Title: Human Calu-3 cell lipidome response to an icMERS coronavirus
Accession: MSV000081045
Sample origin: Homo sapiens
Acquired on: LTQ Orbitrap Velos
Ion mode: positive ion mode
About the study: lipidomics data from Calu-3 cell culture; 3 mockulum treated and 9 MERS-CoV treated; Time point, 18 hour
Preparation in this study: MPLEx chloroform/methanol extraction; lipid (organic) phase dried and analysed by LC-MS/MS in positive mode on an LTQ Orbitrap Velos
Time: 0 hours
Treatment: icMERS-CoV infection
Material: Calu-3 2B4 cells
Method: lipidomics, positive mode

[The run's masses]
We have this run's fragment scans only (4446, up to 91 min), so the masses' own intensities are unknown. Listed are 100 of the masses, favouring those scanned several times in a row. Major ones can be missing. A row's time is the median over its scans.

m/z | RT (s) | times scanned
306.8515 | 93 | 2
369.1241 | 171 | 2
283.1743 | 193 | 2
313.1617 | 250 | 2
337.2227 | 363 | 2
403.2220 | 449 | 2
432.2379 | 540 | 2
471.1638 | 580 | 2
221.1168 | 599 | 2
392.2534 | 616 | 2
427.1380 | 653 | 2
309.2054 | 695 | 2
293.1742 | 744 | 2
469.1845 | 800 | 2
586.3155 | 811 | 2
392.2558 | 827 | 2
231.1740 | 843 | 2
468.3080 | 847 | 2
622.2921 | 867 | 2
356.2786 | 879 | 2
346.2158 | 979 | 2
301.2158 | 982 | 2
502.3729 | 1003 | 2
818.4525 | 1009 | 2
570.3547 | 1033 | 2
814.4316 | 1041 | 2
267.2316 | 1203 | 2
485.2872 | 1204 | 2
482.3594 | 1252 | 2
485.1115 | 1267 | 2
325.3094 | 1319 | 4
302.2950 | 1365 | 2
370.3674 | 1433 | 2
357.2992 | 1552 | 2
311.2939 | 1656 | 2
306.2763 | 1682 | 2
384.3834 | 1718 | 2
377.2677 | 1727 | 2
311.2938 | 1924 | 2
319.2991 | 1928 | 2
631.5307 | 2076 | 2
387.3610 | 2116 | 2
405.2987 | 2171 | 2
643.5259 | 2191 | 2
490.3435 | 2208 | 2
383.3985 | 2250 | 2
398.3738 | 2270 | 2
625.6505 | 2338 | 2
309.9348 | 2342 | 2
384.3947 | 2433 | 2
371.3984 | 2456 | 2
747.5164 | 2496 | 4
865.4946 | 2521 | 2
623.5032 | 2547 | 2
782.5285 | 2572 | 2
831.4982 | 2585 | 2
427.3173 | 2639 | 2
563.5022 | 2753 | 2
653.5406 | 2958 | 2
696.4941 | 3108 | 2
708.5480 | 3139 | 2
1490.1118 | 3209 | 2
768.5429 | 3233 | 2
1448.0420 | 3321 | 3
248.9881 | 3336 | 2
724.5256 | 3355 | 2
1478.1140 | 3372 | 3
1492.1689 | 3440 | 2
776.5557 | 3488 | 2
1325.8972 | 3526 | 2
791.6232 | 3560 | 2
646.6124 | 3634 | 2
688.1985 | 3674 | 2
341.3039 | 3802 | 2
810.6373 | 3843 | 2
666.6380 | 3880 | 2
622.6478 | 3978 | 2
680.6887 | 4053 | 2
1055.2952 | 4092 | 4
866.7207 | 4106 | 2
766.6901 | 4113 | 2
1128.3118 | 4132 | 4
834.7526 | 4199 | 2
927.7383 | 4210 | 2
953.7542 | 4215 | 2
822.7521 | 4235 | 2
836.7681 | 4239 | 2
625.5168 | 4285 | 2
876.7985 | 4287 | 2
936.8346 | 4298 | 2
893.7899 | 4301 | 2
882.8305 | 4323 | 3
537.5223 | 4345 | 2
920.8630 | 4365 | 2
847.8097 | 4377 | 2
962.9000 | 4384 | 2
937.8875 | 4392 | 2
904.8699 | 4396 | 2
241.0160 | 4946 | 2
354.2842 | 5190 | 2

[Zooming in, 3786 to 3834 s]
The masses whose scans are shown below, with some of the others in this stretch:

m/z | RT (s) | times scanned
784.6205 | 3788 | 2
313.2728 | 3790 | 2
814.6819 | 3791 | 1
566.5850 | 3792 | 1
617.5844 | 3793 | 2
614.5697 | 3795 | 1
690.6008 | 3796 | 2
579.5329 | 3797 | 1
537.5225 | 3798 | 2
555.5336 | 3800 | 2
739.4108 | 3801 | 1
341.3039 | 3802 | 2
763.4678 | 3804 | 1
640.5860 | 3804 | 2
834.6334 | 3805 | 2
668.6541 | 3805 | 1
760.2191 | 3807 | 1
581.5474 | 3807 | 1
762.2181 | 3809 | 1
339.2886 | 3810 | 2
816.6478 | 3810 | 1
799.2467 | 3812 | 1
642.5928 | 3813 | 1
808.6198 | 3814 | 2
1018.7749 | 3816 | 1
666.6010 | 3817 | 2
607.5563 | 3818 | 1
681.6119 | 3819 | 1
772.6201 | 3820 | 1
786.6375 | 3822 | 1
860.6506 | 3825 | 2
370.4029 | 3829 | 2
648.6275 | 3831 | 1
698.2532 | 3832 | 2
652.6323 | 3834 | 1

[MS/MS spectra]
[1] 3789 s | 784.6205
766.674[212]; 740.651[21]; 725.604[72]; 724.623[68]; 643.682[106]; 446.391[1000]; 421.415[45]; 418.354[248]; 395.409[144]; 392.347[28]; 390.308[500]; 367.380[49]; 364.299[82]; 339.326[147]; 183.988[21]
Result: Ion formula C45H87NO7P+; adduct and structure open. A better scan would help confirm this.

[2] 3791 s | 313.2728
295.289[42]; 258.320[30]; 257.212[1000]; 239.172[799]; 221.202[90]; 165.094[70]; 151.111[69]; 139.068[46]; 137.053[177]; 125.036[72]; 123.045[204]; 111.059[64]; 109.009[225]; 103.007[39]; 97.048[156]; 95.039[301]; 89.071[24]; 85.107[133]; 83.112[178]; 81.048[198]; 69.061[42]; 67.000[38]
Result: Losses from the precursor: C4H8 to 257.212. Formula: undetermined. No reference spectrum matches.

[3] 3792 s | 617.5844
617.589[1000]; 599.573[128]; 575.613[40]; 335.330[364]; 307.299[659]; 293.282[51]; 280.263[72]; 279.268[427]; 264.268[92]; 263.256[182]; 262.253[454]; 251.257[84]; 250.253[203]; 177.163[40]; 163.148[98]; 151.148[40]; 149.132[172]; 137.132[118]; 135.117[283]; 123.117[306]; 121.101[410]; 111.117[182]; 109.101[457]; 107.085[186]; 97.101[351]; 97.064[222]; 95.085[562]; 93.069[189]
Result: Ion formula probably C41H77O3+. A better scan would help confirm this.
Peak formulas, by exact mass:
- 93.069 C7H9+
- 95.085 C7H11+
- 97.064 C6H9O+
- 97.101 C7H13+
- 107.085 C8H11+
- 109.101 C8H13+
- 111.117 C8H15+
- 121.101 C9H13+
- 123.117 C9H15+
- 135.117 C10H15+
- 137.132 C10H17+
- 149.132 C11H17+
- 151.148 C11H19+
- 163.148 C12H19+
- 177.163 C13H21+
- 279.268 C19H35O+
- 293.282 C20H37O+
- 307.299 C21H39O+
- 335.330 C23H43O+
- 599.573 C41H75O2+ (loss of H2O)
- 617.589 C41H77O3+ (precursor)

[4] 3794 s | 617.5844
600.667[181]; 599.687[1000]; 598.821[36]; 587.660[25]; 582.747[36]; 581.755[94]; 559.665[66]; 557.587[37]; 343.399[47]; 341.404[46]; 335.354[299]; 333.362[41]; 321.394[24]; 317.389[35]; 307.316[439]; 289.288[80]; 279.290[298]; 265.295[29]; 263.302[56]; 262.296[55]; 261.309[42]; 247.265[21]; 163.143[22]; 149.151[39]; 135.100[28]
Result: Ion formula probably C41H77O3+. A better scan would help confirm this. Some main peaks are unassigned, so the spectrum may be mixed.

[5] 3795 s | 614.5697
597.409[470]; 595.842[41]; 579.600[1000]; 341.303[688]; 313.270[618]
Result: Ion formula probably C37H76NO5+. Some main peaks are unassigned, so the spectrum may be mixed.

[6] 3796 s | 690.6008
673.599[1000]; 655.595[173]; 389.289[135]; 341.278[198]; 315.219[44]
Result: Ion formula probably C43H80NO5+.
Peak formulas, by exact mass:
- 673.599 C43H79NO4+•

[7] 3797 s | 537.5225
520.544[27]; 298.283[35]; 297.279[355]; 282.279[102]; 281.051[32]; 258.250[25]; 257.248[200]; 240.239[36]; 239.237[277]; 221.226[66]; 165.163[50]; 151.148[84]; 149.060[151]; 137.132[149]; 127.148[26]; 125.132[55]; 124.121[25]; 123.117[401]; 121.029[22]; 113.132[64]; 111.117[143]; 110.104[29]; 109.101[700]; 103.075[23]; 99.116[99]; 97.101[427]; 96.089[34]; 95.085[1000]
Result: Tentative formulas, best first: C35H69O3+, score 0.88. If right, neutral C35H68O3, [M+H]+. Assuming C35H69O3+: fragments: 297.279 C19H37O2+, 257.248 C16H33O2+, 239.237 C16H31O+, 221.226 C16H29+, 165.163 C12H21+, 151.148 C11H19+, 137.132 C10H17+, 125.132 C9H17+, 123.117 C9H15+, 113.132 C8H17+, 111.117 C8H15+, 109.101 C8H13+, 99.116 C7H15+, 97.101 C7H13+, 95.085 C7H11+. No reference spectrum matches.

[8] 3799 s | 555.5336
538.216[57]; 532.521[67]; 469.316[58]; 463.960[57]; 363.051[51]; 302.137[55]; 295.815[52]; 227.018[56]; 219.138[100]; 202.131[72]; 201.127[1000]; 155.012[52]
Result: Ion formula probably C35H71O4+. A better scan would help confirm this.

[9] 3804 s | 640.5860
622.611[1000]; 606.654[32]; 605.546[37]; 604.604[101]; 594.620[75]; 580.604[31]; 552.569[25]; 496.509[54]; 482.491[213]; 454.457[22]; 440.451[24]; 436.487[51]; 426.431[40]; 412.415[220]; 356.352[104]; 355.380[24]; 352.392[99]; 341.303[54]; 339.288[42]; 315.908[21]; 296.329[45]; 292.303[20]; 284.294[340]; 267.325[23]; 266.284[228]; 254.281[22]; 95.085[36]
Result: Ion formula C39H78NO5+; adduct and structure open. Likely class: Glycerolipids.
Peak formulas, by exact mass:
- 266.284 C18H36N+
- 284.294 C18H38NO+
- 339.288 C21H39O3+
- 341.303 C21H41O3+
- 352.392 C24H50N+
- 356.352 C22H46NO2+
- 412.415 C26H54NO2+
- 426.431 C27H56NO2+
- 436.487 C30H62N+
- 482.491 C31H64NO2+ (loss of C8H14O3)
- 496.509 C32H66NO2+ (loss of C7H12O3)

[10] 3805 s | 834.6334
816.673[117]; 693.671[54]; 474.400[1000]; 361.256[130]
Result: Ion formula C49H89NO7P+; adduct and structure open. Likely class: Glycerophospholipids. A better scan would help confirm this.

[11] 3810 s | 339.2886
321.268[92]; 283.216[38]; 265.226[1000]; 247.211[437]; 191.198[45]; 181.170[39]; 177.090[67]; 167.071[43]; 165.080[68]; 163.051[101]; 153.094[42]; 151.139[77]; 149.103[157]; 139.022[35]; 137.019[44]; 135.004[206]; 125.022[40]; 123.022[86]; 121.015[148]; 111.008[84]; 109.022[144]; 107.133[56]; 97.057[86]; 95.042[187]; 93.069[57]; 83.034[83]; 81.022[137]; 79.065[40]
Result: Ion formula probably C21H39O3+. A better scan would help confirm this.

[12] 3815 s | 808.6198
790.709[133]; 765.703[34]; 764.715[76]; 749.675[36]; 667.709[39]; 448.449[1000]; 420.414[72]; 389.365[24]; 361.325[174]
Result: Ion formula C47H87NO7P+; adduct and structure open. A better scan would help confirm this.
Peak formulas, by exact mass:
- 448.449 C30H58NO+

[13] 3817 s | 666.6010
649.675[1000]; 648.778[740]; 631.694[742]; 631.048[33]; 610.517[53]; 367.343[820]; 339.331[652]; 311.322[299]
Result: Ion formula probably C41H80NO5+. A better scan would help confirm this. Some main peaks are unassigned, so the spectrum may be mixed.

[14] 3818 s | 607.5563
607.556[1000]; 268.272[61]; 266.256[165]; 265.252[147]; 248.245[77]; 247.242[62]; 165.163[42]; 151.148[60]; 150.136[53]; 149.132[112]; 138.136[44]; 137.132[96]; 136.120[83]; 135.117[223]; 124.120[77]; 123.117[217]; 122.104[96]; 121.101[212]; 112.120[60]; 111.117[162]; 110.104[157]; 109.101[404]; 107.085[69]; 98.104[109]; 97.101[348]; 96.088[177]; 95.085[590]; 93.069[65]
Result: Ion formula probably C39H73O4+.

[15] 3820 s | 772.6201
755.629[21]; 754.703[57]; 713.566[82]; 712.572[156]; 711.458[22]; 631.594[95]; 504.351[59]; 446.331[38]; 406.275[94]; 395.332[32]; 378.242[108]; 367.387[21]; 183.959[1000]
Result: Ion formula probably C44H87NO7P+. Some main peaks are unassigned, so the spectrum may be mixed.

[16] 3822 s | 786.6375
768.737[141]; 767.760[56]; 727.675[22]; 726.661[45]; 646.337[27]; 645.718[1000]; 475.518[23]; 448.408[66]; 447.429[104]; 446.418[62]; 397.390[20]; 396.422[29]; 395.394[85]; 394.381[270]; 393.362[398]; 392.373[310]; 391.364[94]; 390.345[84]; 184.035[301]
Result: Ion formula C45H89NO7P+; adduct and structure open. A better scan would help confirm this. Some main peaks are unassigned, so the spectrum may be mixed.

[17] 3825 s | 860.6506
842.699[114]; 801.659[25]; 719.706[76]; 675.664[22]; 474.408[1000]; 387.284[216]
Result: Ion formula probably C51H91NO7P+.

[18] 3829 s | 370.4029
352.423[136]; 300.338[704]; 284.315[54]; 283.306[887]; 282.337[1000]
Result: Ion formula C24H52NO+; adduct and structure open. A better scan would help confirm this.

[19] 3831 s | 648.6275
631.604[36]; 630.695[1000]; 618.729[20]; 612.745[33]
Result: Ion formula C42H82NO3+; adduct and structure open. A better scan would help confirm this. Some main peaks are unassigned, so the spectrum may be mixed.

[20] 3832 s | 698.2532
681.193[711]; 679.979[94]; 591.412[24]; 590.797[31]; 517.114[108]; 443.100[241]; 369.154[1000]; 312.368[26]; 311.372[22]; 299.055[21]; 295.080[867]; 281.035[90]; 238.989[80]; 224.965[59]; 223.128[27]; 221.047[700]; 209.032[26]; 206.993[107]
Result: Likely siloxane background ion. A better scan would help confirm this.

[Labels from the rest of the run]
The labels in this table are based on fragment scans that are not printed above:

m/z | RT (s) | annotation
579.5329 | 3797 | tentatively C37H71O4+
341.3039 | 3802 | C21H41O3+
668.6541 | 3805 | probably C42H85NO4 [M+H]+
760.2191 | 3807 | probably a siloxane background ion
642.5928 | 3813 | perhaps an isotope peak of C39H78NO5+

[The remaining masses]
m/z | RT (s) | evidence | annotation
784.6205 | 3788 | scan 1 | probably C45H87NO7P+
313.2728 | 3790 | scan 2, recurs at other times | unassigned (perhaps background, or a peak's tail)
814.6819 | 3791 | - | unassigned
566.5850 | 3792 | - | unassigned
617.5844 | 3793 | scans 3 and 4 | tentatively C41H77O3+
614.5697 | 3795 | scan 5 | tentatively C37H76NO5+ (the spectrum may be mixed)
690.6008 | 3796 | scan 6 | tentatively C43H80NO5+
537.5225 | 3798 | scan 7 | unassigned
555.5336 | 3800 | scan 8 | tentatively C35H71O4+
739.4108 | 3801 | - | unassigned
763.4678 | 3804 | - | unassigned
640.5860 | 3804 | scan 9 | C39H78NO5+
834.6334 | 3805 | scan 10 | probably C49H89NO7P+
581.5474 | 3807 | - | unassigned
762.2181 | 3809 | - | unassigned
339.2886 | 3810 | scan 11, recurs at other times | tentatively C21H39O3+ (perhaps background, or a peak's tail)
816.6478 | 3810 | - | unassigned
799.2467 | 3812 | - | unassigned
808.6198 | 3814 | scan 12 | probably C47H87NO7P+
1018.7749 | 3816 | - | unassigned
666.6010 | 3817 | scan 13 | tentatively C41H80NO5+ (the spectrum may be mixed)
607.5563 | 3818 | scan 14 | perhaps an isotope peak of C39H73O4+
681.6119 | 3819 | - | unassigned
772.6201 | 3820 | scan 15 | tentatively C44H87NO7P+ (the spectrum may be mixed)
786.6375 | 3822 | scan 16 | probably C45H89NO7P+ (the spectrum may be mixed)
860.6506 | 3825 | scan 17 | tentatively C51H91NO7P+
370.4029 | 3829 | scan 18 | probably C24H52NO+
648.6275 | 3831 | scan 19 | probably C42H82NO3+ (the spectrum may be mixed)
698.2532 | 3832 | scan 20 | probably a siloxane background ion
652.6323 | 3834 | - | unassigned